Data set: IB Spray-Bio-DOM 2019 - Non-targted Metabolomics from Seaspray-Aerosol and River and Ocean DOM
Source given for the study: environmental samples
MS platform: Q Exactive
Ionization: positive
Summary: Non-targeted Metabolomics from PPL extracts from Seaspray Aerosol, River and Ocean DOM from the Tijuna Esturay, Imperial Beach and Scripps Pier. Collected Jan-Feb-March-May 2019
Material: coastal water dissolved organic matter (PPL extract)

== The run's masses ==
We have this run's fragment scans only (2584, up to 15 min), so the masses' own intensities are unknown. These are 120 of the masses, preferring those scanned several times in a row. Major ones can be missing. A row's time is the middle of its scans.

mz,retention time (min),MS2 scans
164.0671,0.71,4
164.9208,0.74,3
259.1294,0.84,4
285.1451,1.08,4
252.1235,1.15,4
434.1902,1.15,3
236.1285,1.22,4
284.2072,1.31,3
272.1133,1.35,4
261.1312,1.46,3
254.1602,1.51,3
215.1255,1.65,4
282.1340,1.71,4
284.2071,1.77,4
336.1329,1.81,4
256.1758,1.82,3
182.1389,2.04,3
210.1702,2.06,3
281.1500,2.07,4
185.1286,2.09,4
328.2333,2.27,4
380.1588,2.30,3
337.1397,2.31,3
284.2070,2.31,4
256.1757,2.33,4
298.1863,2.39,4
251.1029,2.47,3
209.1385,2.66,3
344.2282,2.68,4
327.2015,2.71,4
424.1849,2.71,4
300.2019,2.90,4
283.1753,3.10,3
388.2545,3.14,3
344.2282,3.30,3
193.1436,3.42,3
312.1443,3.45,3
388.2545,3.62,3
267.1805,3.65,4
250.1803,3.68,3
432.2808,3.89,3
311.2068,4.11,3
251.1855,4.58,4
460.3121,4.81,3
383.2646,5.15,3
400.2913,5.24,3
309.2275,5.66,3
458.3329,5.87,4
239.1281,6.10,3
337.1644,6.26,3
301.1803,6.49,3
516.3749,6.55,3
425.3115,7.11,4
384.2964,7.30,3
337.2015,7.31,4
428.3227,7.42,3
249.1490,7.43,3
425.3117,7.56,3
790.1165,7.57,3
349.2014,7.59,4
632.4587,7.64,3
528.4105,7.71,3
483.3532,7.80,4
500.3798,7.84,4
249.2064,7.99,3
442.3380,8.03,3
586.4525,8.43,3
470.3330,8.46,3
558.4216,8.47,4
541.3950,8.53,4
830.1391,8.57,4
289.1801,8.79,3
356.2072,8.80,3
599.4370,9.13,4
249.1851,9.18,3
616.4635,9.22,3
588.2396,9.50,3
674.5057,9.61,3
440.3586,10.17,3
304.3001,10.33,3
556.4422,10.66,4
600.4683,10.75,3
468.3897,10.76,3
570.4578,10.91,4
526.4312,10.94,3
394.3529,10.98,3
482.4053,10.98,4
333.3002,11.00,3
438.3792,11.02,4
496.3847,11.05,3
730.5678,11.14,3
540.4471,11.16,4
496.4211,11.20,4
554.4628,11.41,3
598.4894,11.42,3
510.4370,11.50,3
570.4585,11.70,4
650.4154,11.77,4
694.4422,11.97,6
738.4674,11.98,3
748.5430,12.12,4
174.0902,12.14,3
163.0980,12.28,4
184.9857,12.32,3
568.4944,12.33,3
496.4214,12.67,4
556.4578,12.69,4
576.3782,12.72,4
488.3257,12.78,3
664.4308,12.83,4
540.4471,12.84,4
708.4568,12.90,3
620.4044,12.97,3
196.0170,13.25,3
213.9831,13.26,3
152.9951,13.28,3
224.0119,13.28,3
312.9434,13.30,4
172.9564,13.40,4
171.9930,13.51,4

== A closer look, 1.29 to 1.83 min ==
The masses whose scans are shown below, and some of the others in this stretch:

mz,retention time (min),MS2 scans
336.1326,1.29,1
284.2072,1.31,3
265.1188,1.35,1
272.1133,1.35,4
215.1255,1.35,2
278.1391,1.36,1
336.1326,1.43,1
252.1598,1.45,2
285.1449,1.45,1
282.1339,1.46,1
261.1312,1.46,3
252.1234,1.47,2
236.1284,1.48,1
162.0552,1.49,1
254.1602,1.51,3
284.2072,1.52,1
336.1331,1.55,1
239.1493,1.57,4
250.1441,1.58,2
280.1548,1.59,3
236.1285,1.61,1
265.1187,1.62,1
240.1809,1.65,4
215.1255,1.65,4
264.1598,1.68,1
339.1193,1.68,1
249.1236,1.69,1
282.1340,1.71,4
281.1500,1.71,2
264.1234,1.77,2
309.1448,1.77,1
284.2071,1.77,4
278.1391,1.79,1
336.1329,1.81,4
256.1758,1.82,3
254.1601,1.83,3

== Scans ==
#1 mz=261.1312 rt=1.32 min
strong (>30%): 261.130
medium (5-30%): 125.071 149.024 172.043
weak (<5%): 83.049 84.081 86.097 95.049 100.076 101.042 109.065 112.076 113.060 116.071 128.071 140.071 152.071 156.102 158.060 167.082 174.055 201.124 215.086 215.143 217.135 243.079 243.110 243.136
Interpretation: The ion is C10H22NaO6+. Another ion of the same compound would help confirm this.

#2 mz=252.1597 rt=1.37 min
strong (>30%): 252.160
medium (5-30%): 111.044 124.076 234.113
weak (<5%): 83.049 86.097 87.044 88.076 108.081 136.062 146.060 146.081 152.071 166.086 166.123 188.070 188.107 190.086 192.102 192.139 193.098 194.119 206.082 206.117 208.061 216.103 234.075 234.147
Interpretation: Tentative composition C14H22NO3+. (p = 0.69).
Peak formulas, by exact mass: 83.049 = C5H7O+; 86.097 = C5H12N+; 87.044 = C4H7O2+; 88.076 = C4H10NO+; 108.081 = C7H10N+; 111.044 = C6H7O2+; 124.076 = C7H10NO+; 146.081 = C6H12NO3+; 152.071 = C8H10NO2+; 166.086 = C9H12NO2+ (loss of C5H10O); 166.123 = C10H16NO+ (loss of C4H6O2); 188.107 = C12H14NO+; 190.086 = C11H12NO2+; 192.102 = C11H14NO2+ (loss of C3H8O); 192.139 = C12H18NO+ (loss of C2H4O2); 206.117 = C12H16NO2+ (loss of C2H6O); 252.160 = C14H22NO3+ precursor

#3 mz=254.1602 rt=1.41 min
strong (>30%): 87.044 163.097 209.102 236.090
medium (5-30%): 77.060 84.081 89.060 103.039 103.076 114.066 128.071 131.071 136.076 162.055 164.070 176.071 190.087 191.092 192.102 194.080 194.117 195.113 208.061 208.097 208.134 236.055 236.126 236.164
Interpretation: Likely formula C10H20O6 ([M+NH4]+, ion C10H24NO6+). (p = 0.78).
Peak formulas, by exact mass: 77.060 = C3H9O2+; 87.044 = C4H7O2+; 89.060 = C4H9O2+; 103.039 = C4H7O3+; 103.076 = C5H11O2+; 131.071 = C6H11O3+; 163.097 = C7H15O4+ (loss of C3H9NO2); 191.092 = C8H15O5+; 209.102 = C8H17O6+ (loss of C2H7N)

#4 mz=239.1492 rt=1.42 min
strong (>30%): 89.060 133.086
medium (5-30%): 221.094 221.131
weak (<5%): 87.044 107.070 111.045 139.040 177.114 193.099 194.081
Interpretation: Candidate ion formulas, none certain: C10H23O6+ 0.64. The first would be C10H22O6 as [M+H]+. Assuming C10H23O6+: assigned product ions: 133.086 C6H13O3+, 111.045 C6H7O2+, 89.060 C4H9O2+. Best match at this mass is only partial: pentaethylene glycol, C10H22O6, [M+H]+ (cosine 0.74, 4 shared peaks).

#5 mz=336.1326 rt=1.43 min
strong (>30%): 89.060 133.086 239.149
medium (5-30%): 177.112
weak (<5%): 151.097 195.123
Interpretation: Tentatively O=S(=O)(O)OCCOCCOCCOCCOCCO (C10H22O9S, [M+NH4]+). (p = 0.69).
Peak formulas, by exact mass: 89.060 = C4H9O2+; 133.086 = C6H13O3+; 177.112 = C8H17O4+; 239.149 = C10H23O6+ (loss of H3NO3S)
Structure candidates for C10H22O9S [M+NH4]+, most likely first: O=S(=O)(O)OCCOCCOCCOCCOCCO, p=0.69; none of these, p=0.31

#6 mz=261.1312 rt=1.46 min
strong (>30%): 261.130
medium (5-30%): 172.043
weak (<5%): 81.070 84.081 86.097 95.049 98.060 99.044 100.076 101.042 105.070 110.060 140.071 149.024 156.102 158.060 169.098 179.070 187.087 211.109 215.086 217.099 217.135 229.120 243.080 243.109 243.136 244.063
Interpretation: By mass alone: 156.102 C8H14NO2+, 140.071 C7H10NO2+, 110.060 C6H8NO+, 105.070 C8H9+, 100.076 C5H10NO+, 98.060 C5H8NO+, 95.049 C6H7O+, 86.097 C5H12N+, 84.081 C5H10N+, 81.070 C6H9+. No confident formula. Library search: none.

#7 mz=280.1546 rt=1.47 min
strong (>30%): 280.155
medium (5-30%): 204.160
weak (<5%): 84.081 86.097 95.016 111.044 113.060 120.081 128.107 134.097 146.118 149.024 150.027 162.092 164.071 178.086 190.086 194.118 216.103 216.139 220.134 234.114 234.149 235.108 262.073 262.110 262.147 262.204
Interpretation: Tentative composition C15H22NO4+. (p = 0.80).
Peak formulas, by exact mass: 84.081 = C5H10N+; 86.097 = C5H12N+; 111.044 = C6H7O2+; 113.060 = C6H9O2+; 120.081 = C8H10N+; 128.107 = C7H14NO+; 134.097 = C9H12N+; 146.118 = C7H16NO2+; 149.024 = C8H5O3+; 162.092 = C10H12NO+; 164.071 = C9H10NO2+; 178.086 = C10H12NO2+; 190.086 = C11H12NO2+ (loss of C4H10O2); 194.118 = C11H16NO2+ (loss of C4H6O2); 216.103 = C13H14NO2+; 216.139 = C14H18NO+ (loss of CH2O2 + H2O); 220.134 = C13H18NO2+ (loss of C2H4O2); 234.149 = C14H20NO2+ (loss of CH2O2); 280.155 = C15H22NO4+ precursor

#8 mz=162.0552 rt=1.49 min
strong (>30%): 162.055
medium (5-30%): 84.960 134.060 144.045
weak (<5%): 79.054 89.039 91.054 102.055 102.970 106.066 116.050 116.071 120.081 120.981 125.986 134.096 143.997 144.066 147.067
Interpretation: Likely formula C9H7NO2 ([M+H]+, ion C9H8NO2+).

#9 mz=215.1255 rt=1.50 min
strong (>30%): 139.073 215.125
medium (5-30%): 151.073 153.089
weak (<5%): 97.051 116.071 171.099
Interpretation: [M+H]+ of C7H14N6O2; a weak lead is 2-N,4-N-bis(methoxymethyl)-1,3,5-triazine-2,4,6-triamine, COCNc1nc(N)nc(NCOC)n1 or something close to it. (p = 0.51)

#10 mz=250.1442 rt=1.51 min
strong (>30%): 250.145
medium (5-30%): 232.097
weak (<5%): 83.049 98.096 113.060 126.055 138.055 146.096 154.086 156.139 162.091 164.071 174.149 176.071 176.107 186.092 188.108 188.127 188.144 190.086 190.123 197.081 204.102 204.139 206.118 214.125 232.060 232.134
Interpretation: The ion is C14H20NO3+. (p = 1.00).
Peak formulas, by exact mass: 83.049 = C5H7O+; 98.096 = C6H12N+; 113.060 = C6H9O2+; 126.055 = C6H8NO2+; 138.055 = C7H8NO2+; 146.096 = C10H12N+; 154.086 = C8H12NO2+ (loss of C6H8O); 162.091 = C10H12NO+ (loss of C4H8O2); 164.071 = C9H10NO2+ (loss of C5H10O); 176.071 = C10H10NO2+ (loss of C4H10O); 176.107 = C11H14NO+ (loss of C3H6O2); 186.092 = C12H12NO+; 188.144 = C13H18N+ (loss of CH2O3); 190.086 = C11H12NO2+ (loss of C3H8O); 190.123 = C12H16NO+ (loss of C2H4O2); 204.102 = C12H14NO2+ (loss of C2H6O); 204.139 = C13H18NO+ (loss of CH2O2); 206.118 = C12H16NO2+ (loss of C2H4O); 232.134 = C14H18NO2+ (loss of H2O); 250.145 = C14H20NO3+ precursor

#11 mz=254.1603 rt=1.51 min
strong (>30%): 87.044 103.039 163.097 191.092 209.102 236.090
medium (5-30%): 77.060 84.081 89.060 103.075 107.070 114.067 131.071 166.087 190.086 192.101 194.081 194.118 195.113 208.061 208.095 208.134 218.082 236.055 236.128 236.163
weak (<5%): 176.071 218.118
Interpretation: Likely formula C10H20O6 ([M+NH4]+, ion C10H24NO6+). (p = 0.78).
Peak formulas, by exact mass: 77.060 = C3H9O2+; 87.044 = C4H7O2+; 89.060 = C4H9O2+; 103.039 = C4H7O3+; 103.075 = C5H11O2+; 107.070 = C4H11O3+; 131.071 = C6H11O3+; 163.097 = C7H15O4+ (loss of C3H9NO2); 166.087 = C9H12NO2+; 191.092 = C8H15O5+; 209.102 = C8H17O6+ (loss of C2H7N)

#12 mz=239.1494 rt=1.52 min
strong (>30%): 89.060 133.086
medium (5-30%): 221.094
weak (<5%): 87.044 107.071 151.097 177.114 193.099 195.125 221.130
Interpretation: Candidate ion formulas, none certain: C10H23O6+ 0.65. The first would be C10H22O6 as [M+H]+. Assuming C10H23O6+: assigned ions: 133.086 C6H13O3+, 89.060 C4H9O2+. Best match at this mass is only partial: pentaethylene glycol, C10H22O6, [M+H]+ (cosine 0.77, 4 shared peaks).

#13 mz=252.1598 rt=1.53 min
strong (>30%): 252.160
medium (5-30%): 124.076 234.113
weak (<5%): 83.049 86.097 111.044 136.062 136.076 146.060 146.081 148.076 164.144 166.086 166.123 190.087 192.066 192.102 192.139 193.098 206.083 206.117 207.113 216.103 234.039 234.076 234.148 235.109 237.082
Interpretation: Tentative composition C14H22NO3+.

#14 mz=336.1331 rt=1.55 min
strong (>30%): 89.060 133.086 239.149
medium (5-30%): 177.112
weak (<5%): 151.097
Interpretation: Tentatively O=S(=O)(O)OCCOCCOCCOCCOCCO (C10H22O9S, [M+NH4]+). (p = 0.69).
Peak formulas, by exact mass: 89.060 = C4H9O2+; 133.086 = C6H13O3+; 177.112 = C8H17O4+; 239.149 = C10H23O6+ (loss of H3NO3S)
Structure candidates for C10H22O9S [M+NH4]+, most likely first: O=S(=O)(O)OCCOCCOCCOCCOCCO, p=0.69; none of these, p=0.31

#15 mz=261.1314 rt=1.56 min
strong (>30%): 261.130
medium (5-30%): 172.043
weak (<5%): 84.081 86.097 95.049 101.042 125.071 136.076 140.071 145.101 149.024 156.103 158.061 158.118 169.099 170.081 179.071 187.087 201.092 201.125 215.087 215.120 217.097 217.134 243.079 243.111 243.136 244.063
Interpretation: By mass alone: 158.118 C8H16NO2+, 156.103 C8H14NO2+, 145.101 C11H13+, 140.071 C7H10NO2+, 136.076 C8H10NO+, 125.071 C6H9N2O+, 95.049 C6H7O+, 86.097 C5H12N+, 84.081 C5H10N+. No confident formula. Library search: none.

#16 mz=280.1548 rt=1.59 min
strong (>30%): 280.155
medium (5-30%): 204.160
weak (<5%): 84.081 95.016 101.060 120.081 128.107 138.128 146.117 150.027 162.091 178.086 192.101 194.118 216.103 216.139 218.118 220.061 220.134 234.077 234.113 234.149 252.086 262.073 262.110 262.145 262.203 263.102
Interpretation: Tentative composition C15H22NO4+.

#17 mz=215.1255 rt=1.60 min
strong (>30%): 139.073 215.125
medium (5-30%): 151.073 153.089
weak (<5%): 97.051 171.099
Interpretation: [M+H]+ of C7H14N6O2; a weak lead is 2-N,4-N-bis(methoxymethyl)-1,3,5-triazine-2,4,6-triamine, COCNc1nc(N)nc(NCOC)n1 or something close to it. (p = 0.51)

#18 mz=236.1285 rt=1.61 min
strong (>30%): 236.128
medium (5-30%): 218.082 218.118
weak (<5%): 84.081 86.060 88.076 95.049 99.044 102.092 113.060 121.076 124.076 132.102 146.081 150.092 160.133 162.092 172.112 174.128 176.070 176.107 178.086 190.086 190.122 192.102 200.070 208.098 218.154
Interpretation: Likely formula C13H17NO3 ([M+H]+, ion C13H18NO3+). (p = 0.82).
Peak formulas, by exact mass: 84.081 = C5H10N+; 86.060 = C4H8NO+; 88.076 = C4H10NO+; 95.049 = C6H7O+; 99.044 = C5H7O2+; 102.092 = C5H12NO+; 113.060 = C6H9O2+; 124.076 = C7H10NO+; 132.102 = C6H14NO2+; 146.081 = C6H12NO3+ (loss of C7H6); 150.092 = C9H12NO+ (loss of C4H6O2); 162.092 = C10H12NO+ (loss of C3H6O2); 172.112 = C12H14N+ (loss of CH2O2 + H2O); 174.128 = C12H16N+ (loss of CH2O3); 176.070 = C10H10NO2+ (loss of C3H8O); 176.107 = C11H14NO+ (loss of C2H4O2); 178.086 = C10H12NO2+ (loss of C3H6O); 190.086 = C11H12NO2+ (loss of C2H6O); 190.122 = C12H16NO+ (loss of CH2O2); 192.102 = C11H14NO2+ (loss of C2H4O); 208.098 = C11H14NO3+ (loss of C2H4); 218.118 = C13H16NO2+ (loss of H2O); 236.128 = C13H18NO3+ precursor

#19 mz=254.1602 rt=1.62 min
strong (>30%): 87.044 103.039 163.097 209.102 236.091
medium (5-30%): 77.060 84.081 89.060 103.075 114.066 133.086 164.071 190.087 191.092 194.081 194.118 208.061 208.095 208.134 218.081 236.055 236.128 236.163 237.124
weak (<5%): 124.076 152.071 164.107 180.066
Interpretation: Likely formula C10H20O6 ([M+NH4]+, ion C10H24NO6+). (p = 0.78).
Peak formulas, by exact mass: 77.060 = C3H9O2+; 87.044 = C4H7O2+; 89.060 = C4H9O2+; 103.039 = C4H7O3+; 103.075 = C5H11O2+; 133.086 = C6H13O3+; 152.071 = C8H10NO2+; 163.097 = C7H15O4+ (loss of C3H9NO2); 164.107 = C10H14NO+; 191.092 = C8H15O5+; 209.102 = C8H17O6+ (loss of C2H7N)

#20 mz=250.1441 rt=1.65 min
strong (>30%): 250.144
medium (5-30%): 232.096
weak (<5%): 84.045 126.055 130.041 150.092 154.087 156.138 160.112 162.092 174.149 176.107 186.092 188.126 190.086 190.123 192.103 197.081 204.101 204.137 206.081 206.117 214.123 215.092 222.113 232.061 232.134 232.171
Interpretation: The ion is C14H20NO3+. (p = 1.00).
Peak formulas, by exact mass: 84.045 = C4H6NO+; 126.055 = C6H8NO2+; 130.041 = C9H6O+•; 150.092 = C9H12NO+; 154.087 = C8H12NO2+ (loss of C6H8O); 160.112 = C11H14N+ (loss of C3H6O3); 162.092 = C10H12NO+ (loss of C4H8O2); 176.107 = C11H14NO+ (loss of C3H6O2); 186.092 = C12H12NO+; 190.086 = C11H12NO2+ (loss of C3H8O); 190.123 = C12H16NO+ (loss of C2H4O2); 192.103 = C11H14NO2+ (loss of C3H6O); 204.101 = C12H14NO2+ (loss of C2H6O); 206.081 = C11H12NO3+ (loss of C3H8); 206.117 = C12H16NO2+ (loss of C2H4O); 214.123 = C14H16NO+ (loss of 2 H2O); 222.113 = C12H16NO3+ (loss of C2H4); 232.134 = C14H18NO2+ (loss of H2O); 250.144 = C14H20NO3+ precursor

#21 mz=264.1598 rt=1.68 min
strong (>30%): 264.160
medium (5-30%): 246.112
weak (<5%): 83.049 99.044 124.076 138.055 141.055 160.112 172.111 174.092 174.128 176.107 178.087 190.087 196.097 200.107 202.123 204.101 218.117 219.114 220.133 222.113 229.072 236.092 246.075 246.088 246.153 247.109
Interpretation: Tentative composition C15H22NO3+. This scan alone may not settle the call. (p = 0.72).
Peak formulas, by exact mass: 83.049 = C5H7O+; 99.044 = C5H7O2+; 124.076 = C7H10NO+; 138.055 = C7H8NO2+; 141.055 = C7H9O3+; 160.112 = C11H14N+; 172.111 = C12H14N+ (loss of C3H8O3); 174.092 = C11H12NO+ (loss of C4H10O2); 174.128 = C12H16N+ (loss of C3H6O3); 176.107 = C11H14NO+ (loss of C4H8O2); 178.087 = C10H12NO2+ (loss of C5H10O); 190.087 = C11H12NO2+ (loss of C4H10O); 196.097 = C10H14NO3+ (loss of C5H8); 200.107 = C13H14NO+; 202.123 = C13H16NO+ (loss of C2H6O2); 204.101 = C12H14NO2+ (loss of C3H8O); 218.117 = C13H16NO2+ (loss of C2H6O); 220.133 = C13H18NO2+ (loss of C2H4O); 222.113 = C12H16NO3+ (loss of C3H6); 264.160 = C15H22NO3+ precursor

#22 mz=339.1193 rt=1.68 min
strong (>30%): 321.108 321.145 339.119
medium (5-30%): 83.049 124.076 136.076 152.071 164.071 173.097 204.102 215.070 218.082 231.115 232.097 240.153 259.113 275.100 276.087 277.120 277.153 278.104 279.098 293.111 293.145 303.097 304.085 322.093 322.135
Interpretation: Likely formula C15H18N2O7 ([M+H]+, ion C15H19N2O7+). (p = 0.86).
Peak formulas, by exact mass: 83.049 = C5H7O+; 124.076 = C7H10NO+; 136.076 = C8H10NO+; 152.071 = C8H10NO2+; 164.071 = C9H10NO2+; 173.097 = C12H13O+; 204.102 = C12H14NO2+; 215.070 = C13H11O3+; 218.082 = C12H12NO3+; 232.097 = C13H14NO3+; 275.100 = C11H17NO7+•; 276.087 = C14H14NO5+ (loss of CH5NO2); 277.120 = C14H17N2O4+ (loss of CH2O3); 278.104 = C14H16NO5+ (loss of CH3NO2); 279.098 = C13H15N2O5+ (loss of C2H4O2); 321.108 = C15H17N2O6+ (loss of H2O); 322.093 = C15H16NO7+ (loss of NH3); 339.119 = C15H19N2O7+ precursor

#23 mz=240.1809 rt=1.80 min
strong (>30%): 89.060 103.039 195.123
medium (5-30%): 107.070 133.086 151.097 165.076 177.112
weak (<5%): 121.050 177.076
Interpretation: [M+NH4]+ of C10H22O5, probably 3,6,9,12-Tetraoxatetradecan-1-ol, CCOCCOCCOCCOCCO. (p = 0.71). Likely class: Organooxygen compounds.
Peak formulas, by exact mass: 89.060 = C4H9O2+; 103.039 = C4H7O3+; 107.070 = C4H11O3+ (*OCCOCCO); 121.050 = C4H9O4+; 151.097 = C6H15O4+ (*OCCOCCOCCO); 177.112 = C8H17O4+; 195.123 = C8H19O5+ (loss of C2H7N)
Structure candidates for C10H22O5 [M+NH4]+, most likely first: 3,6,9,12-Tetraoxatetradecan-1-ol, CCOCCOCCOCCOCCO, p=0.71; none of these, p=0.29

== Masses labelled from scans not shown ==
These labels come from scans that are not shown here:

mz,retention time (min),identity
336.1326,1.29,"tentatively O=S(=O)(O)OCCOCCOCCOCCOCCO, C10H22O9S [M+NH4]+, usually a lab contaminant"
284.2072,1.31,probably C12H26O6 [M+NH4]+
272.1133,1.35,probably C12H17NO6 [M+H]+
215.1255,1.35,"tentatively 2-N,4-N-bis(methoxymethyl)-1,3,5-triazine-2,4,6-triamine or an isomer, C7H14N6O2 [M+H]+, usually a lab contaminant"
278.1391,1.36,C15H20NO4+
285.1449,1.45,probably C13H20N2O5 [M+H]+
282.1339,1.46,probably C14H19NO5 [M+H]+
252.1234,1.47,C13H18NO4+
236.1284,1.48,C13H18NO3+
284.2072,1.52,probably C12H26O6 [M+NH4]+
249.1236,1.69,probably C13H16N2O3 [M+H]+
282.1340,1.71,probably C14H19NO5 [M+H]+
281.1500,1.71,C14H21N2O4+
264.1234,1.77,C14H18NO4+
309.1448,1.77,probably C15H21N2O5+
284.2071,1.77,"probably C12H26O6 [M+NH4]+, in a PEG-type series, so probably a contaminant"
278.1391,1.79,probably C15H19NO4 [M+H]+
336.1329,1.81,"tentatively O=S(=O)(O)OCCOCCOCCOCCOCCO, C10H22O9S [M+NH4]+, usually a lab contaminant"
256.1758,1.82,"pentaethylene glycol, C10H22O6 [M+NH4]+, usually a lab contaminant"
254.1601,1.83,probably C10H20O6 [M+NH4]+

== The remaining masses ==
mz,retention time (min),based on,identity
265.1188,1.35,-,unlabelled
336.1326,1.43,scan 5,"tentatively O=S(=O)(O)OCCOCCOCCOCCOCCO, C10H22O9S [M+NH4]+, usually a lab contaminant"
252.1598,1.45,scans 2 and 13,tentatively C14H22NO3+
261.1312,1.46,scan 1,probably C10H22NaO6+
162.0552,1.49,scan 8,probably C9H7NO2 [M+H]+
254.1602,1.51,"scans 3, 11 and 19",probably C10H20O6 [M+NH4]+
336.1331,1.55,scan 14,"tentatively O=S(=O)(O)OCCOCCOCCOCCOCCO, C10H22O9S [M+NH4]+, usually a lab contaminant"
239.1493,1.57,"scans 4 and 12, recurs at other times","unlabelled (perhaps background, or a peak's tail)"
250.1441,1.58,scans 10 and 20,C14H20NO3+
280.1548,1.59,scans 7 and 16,tentatively C15H22NO4+
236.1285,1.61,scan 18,probably C13H17NO3 [M+H]+
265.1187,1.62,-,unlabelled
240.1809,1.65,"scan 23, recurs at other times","likely 3,6,9,12-Tetraoxatetradecan-1-ol, C10H22O5 [M+NH4]+, usually a lab contaminant (perhaps background, or a peak's tail)"
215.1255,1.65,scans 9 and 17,"tentatively 2-N,4-N-bis(methoxymethyl)-1,3,5-triazine-2,4,6-triamine or an isomer, C7H14N6O2 [M+H]+, usually a lab contaminant"
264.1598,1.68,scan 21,tentatively C15H22NO3+
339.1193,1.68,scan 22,probably C15H18N2O7 [M+H]+